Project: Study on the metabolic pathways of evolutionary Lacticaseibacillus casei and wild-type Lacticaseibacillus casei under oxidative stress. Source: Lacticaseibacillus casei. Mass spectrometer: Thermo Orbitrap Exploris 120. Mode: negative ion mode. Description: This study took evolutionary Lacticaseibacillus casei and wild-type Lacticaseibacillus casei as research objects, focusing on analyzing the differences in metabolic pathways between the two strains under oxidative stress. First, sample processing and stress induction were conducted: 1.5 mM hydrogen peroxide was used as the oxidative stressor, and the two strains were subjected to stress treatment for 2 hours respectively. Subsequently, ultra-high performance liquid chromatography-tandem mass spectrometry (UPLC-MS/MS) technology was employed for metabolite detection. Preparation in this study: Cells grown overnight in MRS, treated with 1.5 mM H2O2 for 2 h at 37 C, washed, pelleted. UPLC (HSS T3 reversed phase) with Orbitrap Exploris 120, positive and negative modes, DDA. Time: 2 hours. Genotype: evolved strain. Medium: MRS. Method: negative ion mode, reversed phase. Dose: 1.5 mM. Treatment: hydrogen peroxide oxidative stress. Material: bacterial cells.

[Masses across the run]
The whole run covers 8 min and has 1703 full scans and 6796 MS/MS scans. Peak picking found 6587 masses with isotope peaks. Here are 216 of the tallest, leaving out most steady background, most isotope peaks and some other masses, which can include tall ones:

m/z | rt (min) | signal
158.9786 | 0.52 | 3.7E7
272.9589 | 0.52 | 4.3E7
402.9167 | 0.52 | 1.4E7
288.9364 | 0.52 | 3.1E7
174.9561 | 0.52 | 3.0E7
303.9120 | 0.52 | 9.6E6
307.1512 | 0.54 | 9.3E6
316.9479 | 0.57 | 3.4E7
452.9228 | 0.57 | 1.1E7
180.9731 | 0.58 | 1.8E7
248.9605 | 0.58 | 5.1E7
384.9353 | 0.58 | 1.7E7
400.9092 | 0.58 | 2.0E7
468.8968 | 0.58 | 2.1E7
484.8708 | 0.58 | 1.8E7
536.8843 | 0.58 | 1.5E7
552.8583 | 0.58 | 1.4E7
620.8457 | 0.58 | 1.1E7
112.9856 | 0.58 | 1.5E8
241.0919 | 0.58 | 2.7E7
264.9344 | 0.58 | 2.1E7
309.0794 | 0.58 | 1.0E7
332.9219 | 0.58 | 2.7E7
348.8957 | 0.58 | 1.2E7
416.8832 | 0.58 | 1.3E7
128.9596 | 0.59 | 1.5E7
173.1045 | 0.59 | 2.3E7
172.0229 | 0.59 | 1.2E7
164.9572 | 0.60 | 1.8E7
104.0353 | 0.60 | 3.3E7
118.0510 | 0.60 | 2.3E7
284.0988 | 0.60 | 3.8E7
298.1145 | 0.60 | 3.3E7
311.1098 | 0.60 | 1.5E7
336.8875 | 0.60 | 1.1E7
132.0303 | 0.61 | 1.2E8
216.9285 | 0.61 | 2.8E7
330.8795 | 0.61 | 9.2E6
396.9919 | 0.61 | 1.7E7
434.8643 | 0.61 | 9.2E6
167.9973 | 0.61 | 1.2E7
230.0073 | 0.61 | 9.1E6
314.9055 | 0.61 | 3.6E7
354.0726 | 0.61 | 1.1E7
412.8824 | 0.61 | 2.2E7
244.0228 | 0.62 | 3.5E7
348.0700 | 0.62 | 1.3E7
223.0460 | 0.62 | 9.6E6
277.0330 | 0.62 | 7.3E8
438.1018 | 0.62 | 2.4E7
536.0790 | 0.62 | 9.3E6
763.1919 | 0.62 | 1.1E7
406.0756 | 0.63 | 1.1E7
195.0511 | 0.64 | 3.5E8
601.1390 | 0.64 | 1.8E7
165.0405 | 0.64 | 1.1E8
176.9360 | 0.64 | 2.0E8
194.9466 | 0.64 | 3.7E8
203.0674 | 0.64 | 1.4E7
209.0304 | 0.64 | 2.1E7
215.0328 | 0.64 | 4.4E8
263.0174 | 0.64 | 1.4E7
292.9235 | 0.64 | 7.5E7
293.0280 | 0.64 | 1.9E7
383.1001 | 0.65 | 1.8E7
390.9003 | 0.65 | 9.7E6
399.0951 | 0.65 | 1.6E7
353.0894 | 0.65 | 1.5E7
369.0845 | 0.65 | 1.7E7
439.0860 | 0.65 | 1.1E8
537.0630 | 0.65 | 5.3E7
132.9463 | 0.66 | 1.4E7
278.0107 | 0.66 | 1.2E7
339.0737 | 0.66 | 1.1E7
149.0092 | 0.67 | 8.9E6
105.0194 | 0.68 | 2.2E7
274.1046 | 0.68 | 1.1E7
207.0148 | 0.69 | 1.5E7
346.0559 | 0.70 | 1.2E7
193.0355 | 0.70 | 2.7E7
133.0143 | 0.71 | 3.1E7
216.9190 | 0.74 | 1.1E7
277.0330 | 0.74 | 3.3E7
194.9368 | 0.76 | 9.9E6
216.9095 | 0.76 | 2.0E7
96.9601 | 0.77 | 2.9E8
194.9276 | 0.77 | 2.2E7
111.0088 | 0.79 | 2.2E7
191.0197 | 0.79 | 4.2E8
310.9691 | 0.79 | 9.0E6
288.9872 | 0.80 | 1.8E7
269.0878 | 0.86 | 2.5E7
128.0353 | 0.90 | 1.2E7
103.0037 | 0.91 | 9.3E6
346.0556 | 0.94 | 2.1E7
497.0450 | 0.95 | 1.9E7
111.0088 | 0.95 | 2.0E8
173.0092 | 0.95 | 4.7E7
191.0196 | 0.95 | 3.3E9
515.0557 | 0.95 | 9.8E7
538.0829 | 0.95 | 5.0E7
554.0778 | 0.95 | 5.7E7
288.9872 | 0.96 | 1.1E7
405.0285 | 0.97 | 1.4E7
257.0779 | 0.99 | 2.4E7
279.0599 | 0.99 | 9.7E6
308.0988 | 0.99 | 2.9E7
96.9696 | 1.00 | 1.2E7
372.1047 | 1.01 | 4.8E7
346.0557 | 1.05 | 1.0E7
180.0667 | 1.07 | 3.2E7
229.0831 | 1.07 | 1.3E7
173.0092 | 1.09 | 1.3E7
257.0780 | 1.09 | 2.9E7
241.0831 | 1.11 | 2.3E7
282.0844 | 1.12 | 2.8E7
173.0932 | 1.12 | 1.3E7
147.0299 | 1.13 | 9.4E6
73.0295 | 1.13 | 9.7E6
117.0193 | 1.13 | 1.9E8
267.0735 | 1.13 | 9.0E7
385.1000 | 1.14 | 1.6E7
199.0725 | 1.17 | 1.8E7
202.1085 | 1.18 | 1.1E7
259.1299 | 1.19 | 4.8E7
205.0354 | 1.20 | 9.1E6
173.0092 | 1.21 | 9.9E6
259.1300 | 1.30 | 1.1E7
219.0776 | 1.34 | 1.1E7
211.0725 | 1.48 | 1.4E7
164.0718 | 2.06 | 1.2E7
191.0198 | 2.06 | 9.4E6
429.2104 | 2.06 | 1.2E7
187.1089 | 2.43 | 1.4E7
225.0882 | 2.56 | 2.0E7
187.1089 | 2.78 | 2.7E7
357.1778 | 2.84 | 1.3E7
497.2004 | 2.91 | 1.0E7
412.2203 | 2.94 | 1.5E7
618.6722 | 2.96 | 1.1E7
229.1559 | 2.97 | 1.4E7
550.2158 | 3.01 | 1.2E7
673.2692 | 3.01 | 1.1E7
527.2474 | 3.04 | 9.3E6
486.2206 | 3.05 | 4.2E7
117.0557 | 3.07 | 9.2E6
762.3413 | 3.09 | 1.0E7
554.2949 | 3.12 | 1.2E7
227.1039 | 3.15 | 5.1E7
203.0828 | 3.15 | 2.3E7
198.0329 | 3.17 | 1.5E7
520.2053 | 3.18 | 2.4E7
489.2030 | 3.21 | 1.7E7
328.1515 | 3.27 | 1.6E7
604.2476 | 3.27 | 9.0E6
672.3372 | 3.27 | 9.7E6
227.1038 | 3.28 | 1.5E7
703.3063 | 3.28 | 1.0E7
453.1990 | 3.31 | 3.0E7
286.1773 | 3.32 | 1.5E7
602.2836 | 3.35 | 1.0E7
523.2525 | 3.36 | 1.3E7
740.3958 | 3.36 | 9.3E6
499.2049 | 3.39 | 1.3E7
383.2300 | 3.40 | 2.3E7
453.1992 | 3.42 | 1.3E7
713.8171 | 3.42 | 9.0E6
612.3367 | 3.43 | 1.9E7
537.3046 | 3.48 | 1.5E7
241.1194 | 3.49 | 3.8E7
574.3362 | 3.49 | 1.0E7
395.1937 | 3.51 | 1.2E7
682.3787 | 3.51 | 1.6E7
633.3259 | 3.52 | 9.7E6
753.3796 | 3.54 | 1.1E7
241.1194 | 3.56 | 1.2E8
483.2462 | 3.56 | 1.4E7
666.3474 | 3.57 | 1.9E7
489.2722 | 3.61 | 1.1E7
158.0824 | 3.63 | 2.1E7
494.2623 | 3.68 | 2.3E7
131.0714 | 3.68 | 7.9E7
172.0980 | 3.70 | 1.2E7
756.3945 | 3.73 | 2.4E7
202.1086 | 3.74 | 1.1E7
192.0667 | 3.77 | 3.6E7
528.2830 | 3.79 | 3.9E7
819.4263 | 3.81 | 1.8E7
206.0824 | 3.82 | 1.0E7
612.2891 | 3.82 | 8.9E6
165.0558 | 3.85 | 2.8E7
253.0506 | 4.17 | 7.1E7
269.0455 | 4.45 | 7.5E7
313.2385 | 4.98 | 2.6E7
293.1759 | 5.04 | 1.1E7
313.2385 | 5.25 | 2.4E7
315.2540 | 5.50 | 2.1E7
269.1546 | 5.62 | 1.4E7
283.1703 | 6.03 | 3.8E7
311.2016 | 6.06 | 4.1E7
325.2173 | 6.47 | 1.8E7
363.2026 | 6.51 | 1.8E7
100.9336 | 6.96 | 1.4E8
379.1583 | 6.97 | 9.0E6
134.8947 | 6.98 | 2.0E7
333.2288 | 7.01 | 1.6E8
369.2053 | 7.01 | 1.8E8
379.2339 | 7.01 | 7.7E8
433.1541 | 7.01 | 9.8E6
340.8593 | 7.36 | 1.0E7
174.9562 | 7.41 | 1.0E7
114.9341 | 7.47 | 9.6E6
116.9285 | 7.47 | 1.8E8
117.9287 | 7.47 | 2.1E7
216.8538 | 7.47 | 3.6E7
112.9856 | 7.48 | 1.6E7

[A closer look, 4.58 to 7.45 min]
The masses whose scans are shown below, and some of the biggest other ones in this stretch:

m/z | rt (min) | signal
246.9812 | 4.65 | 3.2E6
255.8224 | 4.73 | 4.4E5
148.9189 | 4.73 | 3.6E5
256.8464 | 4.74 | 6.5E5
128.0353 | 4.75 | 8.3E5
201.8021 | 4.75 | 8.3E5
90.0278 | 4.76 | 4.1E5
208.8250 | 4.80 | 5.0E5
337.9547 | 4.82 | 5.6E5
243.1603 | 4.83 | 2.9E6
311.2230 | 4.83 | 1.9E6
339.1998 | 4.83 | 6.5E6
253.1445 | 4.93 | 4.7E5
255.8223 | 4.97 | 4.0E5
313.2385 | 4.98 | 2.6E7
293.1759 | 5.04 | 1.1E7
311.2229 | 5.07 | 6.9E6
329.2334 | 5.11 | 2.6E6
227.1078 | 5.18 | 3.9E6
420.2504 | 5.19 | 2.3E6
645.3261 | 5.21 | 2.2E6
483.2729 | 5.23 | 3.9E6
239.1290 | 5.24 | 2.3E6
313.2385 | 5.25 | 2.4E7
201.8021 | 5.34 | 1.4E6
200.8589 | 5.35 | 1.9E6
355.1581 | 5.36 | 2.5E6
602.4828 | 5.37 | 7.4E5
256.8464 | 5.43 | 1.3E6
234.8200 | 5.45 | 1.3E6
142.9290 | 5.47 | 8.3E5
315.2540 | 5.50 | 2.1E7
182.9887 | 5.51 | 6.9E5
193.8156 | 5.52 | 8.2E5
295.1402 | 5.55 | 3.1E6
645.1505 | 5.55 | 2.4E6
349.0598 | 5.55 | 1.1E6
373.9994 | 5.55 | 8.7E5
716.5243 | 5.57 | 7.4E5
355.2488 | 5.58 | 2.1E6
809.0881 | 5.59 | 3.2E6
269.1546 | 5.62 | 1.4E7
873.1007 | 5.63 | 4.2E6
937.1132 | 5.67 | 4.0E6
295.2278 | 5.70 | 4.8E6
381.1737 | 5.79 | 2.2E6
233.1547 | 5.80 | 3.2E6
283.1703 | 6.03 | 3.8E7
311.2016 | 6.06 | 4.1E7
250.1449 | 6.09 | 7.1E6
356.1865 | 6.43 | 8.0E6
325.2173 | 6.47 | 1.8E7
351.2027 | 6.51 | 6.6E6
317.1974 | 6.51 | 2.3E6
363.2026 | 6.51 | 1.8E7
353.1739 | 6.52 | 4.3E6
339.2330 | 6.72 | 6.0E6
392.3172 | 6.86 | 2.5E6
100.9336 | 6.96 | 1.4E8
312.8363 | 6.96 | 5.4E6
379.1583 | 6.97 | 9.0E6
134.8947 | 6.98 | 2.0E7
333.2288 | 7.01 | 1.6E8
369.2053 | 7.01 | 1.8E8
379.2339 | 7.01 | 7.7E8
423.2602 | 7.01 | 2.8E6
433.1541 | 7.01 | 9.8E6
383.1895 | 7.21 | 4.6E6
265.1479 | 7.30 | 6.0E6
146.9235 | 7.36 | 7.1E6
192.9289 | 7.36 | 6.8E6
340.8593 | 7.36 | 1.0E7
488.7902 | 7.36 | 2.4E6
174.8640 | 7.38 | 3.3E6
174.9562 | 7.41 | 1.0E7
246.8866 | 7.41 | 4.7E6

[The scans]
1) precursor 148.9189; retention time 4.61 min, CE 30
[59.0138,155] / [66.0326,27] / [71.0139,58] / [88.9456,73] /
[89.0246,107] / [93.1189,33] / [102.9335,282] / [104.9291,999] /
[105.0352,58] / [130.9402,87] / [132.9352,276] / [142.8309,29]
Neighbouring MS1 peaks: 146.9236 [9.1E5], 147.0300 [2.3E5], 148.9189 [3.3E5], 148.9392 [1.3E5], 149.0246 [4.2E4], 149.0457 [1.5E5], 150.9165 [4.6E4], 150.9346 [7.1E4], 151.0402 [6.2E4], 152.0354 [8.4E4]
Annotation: Reads as inorganic or metal-containing ion.

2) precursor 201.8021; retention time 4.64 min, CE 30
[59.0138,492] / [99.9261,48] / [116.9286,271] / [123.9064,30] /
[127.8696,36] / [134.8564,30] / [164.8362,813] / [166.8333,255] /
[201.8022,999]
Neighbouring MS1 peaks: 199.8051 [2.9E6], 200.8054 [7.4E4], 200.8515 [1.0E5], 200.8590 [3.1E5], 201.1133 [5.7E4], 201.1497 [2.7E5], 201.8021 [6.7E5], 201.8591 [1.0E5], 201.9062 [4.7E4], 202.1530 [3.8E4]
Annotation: Reads as inorganic or metal-containing ion.

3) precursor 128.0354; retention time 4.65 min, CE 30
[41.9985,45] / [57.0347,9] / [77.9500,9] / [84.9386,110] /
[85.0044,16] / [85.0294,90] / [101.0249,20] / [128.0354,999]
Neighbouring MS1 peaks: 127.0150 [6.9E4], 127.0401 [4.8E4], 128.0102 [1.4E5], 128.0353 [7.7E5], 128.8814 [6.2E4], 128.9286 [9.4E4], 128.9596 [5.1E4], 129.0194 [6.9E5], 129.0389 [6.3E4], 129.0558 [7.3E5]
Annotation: Ion formula C5H6NO3-; adduct and structure open.
Assigned peaks:
m/z 41.9985 CNO- (C4H6O2 lost)
m/z 57.0347 C3H5O- (C2HNO2 lost)
m/z 85.0294 C4H5O2- (HNCO lost)
m/z 101.0249 C4H5O3- (HCN lost)
m/z 128.0354 precursor

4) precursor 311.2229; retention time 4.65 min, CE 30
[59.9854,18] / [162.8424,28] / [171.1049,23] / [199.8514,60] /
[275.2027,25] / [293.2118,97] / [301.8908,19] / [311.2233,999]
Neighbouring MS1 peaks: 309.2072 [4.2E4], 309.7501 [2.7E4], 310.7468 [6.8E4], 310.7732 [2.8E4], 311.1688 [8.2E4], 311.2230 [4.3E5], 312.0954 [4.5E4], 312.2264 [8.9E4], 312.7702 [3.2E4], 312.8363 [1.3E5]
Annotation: Likely formula C18H32O4 ([M-H]-, ion C18H31O4-). Likely class: Fatty Acyls.
Assigned peaks:
m/z 275.2027 C18H27O2- (2 H2O lost)
m/z 293.2118 C18H29O3- (H2O lost)
m/z 311.2233 precursor

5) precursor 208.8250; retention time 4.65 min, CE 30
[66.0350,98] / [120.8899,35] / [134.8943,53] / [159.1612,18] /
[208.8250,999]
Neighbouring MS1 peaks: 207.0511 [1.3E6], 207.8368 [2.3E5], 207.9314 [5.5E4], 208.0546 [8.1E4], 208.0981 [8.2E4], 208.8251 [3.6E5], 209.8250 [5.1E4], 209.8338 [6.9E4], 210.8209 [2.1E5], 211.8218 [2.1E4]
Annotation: Reads as inorganic or metal-containing ion. This scan alone may not settle the call.

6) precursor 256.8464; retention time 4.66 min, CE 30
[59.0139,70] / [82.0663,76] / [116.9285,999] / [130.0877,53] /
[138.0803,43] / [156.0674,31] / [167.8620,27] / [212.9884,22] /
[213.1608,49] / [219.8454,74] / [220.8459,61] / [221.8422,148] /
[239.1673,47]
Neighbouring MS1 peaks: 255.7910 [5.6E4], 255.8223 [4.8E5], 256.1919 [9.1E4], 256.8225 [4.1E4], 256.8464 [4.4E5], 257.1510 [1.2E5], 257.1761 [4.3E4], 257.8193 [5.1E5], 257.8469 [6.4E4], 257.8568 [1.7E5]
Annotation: Reads as inorganic or metal-containing ion.

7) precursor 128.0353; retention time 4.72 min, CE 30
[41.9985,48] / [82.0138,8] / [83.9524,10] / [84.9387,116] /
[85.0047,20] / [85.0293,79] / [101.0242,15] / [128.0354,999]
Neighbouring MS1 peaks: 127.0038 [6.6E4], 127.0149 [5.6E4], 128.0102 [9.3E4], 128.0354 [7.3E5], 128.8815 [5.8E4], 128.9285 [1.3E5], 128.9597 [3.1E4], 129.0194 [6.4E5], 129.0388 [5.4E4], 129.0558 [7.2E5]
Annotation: Ion formula C5H6NO3-; adduct and structure open.
Assigned peaks:
m/z 41.9985 CNO- (C4H6O2 lost)
m/z 85.0293 C4H5O2- (HNCO lost)
m/z 101.0242 C4H5O3- (HCN lost)
m/z 128.0354 precursor

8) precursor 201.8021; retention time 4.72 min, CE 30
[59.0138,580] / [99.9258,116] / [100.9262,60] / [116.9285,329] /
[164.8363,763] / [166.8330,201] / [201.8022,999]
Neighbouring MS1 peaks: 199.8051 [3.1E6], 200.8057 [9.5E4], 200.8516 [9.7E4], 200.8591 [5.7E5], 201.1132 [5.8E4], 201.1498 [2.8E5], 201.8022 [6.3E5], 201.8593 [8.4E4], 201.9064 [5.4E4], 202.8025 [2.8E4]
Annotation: Reads as inorganic or metal-containing ion.

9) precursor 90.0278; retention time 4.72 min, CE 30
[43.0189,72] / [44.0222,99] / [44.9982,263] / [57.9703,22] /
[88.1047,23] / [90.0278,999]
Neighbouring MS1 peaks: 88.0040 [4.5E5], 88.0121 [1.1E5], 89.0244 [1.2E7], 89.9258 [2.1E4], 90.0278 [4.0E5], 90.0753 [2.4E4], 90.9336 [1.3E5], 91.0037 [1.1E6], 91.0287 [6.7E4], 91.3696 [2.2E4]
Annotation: Ion formula C3H5O3-; adduct and structure open. The selected precursor is its M+1 isotope peak.

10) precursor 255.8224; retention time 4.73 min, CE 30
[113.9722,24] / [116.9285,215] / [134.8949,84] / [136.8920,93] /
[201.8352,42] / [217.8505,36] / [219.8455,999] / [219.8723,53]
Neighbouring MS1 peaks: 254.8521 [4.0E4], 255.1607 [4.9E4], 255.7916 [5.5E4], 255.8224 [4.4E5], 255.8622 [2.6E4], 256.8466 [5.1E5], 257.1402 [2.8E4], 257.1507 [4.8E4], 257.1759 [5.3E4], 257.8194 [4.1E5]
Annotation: Reads as inorganic or metal-containing ion.

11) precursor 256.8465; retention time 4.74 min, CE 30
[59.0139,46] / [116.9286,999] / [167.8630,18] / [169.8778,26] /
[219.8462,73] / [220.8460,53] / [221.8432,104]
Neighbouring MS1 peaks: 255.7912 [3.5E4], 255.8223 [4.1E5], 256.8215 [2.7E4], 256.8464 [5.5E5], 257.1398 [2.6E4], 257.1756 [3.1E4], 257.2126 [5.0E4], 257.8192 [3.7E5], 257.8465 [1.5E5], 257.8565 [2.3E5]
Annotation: Reads as inorganic or metal-containing ion.

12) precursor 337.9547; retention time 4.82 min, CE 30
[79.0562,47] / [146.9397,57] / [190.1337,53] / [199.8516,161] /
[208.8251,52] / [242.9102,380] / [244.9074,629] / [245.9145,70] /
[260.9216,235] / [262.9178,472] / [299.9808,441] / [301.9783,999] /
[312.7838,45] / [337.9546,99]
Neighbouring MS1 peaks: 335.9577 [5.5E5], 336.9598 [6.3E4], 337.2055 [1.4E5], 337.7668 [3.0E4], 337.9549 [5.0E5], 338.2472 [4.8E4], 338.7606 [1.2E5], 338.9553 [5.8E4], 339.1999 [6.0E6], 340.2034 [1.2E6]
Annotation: Reads as inorganic or metal-containing ion.

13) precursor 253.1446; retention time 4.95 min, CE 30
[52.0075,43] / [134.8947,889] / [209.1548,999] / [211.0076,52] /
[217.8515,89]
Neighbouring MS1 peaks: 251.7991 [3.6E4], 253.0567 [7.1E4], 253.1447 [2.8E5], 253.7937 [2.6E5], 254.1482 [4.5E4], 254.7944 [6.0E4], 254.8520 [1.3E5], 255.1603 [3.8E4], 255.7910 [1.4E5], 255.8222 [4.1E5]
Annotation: Likely formula C14H22O4 ([M-H]-, ion C14H21O4-). The spectrum may be mixed.
Structure candidates for C14H22O4 [M-H]-, most likely first:
0.14 C=C1C(=O)OC(CCCCCCCC)C1C(=O)O
0.86 other
Assigned peaks:
m/z 209.1548 C13H21O2- (CO2 lost)

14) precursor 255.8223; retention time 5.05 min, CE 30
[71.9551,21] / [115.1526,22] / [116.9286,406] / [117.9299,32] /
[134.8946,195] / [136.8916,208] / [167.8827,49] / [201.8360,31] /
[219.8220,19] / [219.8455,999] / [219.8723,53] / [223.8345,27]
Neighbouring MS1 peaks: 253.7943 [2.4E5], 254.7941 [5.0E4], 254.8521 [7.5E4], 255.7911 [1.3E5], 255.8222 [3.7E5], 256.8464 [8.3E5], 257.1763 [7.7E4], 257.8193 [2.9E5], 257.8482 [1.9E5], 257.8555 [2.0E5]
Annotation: Reads as inorganic or metal-containing ion.

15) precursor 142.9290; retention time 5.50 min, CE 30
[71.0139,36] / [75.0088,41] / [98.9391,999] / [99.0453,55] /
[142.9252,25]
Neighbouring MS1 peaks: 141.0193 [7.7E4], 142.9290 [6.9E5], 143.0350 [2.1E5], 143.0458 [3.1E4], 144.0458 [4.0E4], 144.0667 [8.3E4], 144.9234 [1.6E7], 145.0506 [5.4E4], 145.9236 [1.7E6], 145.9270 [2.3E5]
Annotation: Reads as inorganic or metal-containing ion.

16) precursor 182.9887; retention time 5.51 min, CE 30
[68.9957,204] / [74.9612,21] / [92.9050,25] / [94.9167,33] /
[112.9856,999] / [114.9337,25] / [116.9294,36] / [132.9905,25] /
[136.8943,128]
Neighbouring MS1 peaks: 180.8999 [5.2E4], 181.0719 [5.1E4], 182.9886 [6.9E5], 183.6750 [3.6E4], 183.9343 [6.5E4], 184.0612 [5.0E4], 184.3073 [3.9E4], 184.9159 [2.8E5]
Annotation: Reads as inorganic or metal-containing ion.

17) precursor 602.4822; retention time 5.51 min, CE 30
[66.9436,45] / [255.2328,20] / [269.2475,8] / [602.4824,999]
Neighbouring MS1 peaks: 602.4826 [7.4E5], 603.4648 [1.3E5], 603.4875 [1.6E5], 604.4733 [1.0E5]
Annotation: Best ion formula, uncertain: C34H68NO5S-.

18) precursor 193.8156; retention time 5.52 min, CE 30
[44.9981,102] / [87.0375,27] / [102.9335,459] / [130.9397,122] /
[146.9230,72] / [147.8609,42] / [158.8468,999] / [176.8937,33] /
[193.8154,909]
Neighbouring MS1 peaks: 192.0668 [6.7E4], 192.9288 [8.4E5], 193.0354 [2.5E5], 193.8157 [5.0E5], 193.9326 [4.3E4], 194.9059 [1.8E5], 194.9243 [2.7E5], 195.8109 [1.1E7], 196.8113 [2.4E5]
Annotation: Reads as inorganic or metal-containing ion.

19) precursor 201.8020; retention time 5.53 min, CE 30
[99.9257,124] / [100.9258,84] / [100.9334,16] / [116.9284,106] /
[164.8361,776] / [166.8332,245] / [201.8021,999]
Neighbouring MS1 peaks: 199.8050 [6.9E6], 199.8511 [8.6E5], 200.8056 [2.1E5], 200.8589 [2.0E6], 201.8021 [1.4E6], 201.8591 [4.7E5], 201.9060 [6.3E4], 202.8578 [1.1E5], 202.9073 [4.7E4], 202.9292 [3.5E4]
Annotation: Reads as inorganic or metal-containing ion.

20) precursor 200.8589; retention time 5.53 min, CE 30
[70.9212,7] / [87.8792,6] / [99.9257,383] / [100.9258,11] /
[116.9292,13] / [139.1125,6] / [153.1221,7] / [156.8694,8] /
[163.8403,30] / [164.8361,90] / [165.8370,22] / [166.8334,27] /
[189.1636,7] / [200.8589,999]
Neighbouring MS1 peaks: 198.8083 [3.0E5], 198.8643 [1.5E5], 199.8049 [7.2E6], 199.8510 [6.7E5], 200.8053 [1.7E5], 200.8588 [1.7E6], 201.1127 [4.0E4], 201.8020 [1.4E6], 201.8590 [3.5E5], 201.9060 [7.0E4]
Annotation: Reads as inorganic or metal-containing ion.

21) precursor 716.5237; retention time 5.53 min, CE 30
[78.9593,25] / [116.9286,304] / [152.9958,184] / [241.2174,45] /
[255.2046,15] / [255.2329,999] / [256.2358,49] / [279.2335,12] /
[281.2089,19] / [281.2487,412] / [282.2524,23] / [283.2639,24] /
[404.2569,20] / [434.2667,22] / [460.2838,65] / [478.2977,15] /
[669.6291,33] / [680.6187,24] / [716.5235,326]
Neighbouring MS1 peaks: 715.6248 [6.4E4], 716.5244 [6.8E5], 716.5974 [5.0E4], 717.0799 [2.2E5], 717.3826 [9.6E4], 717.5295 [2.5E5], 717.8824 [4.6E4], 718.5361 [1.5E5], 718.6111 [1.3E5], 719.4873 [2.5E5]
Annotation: Likely formula C39H76NO8P ([M-H]-, ion C39H75NO8P-). Likely class: Glycerophospholipids.
Structure candidates for C39H76NO8P [M-H]-, most likely first:
0.24 LNAPE 16:0/N-18:1, CCCCCCCCC=CCCCCCCCC(=O)NCCOP(=O)(O)OCC(O)COC(=O)CCCCCCCCCCCCCCC
0.03 CCCCCCC=CCCCCCCCCCC(=O)OCC(O)COP(=O)(O)OCCNC(=O)CCCCCCCCCCCCCCC
0.73 other
Assigned peaks:
m/z 152.9958 C3H6O5P-
m/z 241.2174 C15H29O2-
m/z 255.2329 C16H31O2-
m/z 281.2487 C18H33O2-
m/z 460.2838 C23H43NO6P-
m/z 716.5235 precursor

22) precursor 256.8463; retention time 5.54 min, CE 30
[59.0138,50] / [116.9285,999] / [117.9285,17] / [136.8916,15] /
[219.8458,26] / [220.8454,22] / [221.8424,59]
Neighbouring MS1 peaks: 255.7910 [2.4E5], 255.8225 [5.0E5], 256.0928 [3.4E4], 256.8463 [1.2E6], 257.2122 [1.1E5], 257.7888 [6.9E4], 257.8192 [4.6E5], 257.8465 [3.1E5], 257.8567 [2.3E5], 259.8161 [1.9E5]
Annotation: Reads as inorganic or metal-containing ion.

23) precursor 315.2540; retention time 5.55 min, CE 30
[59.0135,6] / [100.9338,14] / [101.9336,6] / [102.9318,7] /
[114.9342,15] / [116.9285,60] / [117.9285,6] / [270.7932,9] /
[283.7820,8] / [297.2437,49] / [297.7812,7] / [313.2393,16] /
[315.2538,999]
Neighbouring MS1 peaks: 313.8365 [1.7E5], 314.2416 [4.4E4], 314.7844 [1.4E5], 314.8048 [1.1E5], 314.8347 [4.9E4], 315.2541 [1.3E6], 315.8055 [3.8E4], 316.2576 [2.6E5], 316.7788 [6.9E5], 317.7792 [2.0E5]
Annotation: Likely formula C18H36O4 ([M-H]-, ion C18H35O4-).

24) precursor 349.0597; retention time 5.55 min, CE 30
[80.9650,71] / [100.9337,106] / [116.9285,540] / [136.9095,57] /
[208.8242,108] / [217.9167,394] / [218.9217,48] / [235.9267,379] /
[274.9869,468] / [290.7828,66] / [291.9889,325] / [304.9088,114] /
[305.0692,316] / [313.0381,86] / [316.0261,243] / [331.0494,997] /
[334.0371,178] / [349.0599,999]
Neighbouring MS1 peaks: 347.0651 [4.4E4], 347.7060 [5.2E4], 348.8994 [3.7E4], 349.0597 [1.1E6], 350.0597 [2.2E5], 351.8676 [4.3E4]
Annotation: Mass differences fit H2O to 331.0494, CO2 to 305.0692.

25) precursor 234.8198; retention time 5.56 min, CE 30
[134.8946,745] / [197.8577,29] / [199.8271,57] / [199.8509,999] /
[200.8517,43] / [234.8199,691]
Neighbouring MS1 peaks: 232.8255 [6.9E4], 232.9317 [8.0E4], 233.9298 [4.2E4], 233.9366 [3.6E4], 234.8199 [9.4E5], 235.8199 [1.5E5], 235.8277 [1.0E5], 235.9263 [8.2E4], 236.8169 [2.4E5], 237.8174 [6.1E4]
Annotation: Reads as inorganic or metal-containing ion.

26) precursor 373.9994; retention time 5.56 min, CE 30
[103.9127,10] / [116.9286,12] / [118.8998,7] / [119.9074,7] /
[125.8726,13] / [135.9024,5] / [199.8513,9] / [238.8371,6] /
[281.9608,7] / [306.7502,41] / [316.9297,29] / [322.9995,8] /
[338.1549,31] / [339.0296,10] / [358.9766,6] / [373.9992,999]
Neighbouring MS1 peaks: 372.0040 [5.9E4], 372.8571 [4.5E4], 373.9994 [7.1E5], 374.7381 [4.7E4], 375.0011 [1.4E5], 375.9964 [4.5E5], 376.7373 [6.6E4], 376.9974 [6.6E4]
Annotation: Reads as inorganic or metal-containing ion.

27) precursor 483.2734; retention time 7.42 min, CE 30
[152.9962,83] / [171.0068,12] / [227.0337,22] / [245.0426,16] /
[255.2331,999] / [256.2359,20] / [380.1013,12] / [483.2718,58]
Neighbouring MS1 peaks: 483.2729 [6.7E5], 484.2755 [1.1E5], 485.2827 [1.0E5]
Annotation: Lipid: LPG 16:0 (C22H45O9P, [M-H]-).
Assigned peaks:
m/z 152.9962 C3H6O5P-
m/z 255.2331 C16H31O2-
m/z 483.2718 precursor

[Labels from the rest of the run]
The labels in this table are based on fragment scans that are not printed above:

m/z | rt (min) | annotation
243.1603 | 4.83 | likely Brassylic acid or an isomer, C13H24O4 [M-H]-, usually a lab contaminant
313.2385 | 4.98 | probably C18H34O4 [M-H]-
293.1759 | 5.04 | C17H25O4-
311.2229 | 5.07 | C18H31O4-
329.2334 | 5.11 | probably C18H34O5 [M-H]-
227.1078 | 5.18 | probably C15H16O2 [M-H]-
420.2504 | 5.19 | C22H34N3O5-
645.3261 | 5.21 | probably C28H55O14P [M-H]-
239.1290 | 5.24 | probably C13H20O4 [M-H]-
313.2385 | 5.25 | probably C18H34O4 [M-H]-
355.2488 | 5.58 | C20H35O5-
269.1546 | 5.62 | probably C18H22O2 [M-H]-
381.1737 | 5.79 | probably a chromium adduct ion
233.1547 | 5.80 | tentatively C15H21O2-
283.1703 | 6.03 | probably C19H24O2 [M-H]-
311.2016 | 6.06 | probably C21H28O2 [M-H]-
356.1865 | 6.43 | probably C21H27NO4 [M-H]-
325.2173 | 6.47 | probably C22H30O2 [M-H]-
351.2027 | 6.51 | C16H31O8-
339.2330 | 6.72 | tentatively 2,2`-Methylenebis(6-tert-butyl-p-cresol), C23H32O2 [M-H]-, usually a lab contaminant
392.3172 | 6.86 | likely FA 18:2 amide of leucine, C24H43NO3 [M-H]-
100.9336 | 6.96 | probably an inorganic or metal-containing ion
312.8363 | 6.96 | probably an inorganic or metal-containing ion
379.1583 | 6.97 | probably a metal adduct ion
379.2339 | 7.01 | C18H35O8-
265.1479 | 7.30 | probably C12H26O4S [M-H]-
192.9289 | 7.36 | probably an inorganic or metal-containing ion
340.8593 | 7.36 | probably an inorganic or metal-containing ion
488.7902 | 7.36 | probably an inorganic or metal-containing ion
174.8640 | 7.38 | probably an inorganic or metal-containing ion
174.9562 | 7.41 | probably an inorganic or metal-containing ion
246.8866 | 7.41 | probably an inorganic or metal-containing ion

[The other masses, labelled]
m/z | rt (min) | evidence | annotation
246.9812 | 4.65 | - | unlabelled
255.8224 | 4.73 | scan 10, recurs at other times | probably an inorganic or metal-containing ion (perhaps background, or a peak's tail)
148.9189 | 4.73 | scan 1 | probably an inorganic or metal-containing ion
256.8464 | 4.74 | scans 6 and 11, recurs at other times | probably an inorganic or metal-containing ion (perhaps background, or a peak's tail)
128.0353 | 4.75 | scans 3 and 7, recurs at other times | C5H6NO3- (perhaps background, or a peak's tail)
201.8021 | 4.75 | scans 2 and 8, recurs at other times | probably an inorganic or metal-containing ion (perhaps background, or a peak's tail)
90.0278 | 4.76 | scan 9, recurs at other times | perhaps an isotope peak of C3H5O3- (perhaps background, or a peak's tail)
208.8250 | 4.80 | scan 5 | probably an inorganic or metal-containing ion
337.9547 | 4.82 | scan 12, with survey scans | probably an isotope peak of 335.9578
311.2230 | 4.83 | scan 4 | probably C18H32O4 [M-H]-
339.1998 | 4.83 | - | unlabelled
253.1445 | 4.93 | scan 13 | probably C14H22O4 [M-H]- (the spectrum may be mixed)
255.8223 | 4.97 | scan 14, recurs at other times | probably an inorganic or metal-containing ion (perhaps background, or a peak's tail)
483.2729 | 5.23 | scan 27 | LPG 16:0, C22H45O9P [M-H]-
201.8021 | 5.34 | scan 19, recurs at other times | probably an inorganic or metal-containing ion (perhaps background, or a peak's tail)
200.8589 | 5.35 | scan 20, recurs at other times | probably an inorganic or metal-containing ion (perhaps background, or a peak's tail)
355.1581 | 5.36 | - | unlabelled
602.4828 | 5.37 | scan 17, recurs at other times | tentatively C34H68NO5S- (perhaps background, or a peak's tail)
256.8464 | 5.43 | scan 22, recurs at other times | probably an inorganic or metal-containing ion (perhaps background, or a peak's tail)
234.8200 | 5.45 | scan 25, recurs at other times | probably an inorganic or metal-containing ion (perhaps background, or a peak's tail)
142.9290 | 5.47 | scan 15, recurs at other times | probably an inorganic or metal-containing ion (perhaps background, or a peak's tail)
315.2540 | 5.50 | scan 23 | probably C18H36O4 [M-H]-
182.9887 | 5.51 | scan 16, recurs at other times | probably an inorganic or metal-containing ion (perhaps background, or a peak's tail)
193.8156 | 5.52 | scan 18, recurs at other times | probably an inorganic or metal-containing ion (perhaps background, or a peak's tail)
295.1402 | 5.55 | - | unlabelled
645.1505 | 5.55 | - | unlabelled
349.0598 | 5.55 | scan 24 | unlabelled
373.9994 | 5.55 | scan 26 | probably an inorganic or metal-containing ion
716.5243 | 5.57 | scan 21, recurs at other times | probably C39H76NO8P [M-H]- (perhaps background, or a peak's tail)
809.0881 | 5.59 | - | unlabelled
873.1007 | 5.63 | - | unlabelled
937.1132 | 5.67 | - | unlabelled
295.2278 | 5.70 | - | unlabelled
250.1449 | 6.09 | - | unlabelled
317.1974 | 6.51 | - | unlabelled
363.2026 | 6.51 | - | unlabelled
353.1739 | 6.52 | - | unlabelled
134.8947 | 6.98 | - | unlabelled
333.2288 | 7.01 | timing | probably [M-H]- of the molecule that gives 379.2339 (C17H34O6)
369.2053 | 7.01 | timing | probably [M+Cl]- of the molecule that gives 379.2339 (C17H34O6)
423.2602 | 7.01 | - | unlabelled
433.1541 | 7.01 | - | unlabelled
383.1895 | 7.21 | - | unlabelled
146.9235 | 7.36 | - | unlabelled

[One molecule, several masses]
- At 7.01 min, 3 masses probably come from one molecule, C17H34O6: 379.2339 [M+HCOO]-, 333.2288 [M-H]- and 369.2053 [M+Cl]-.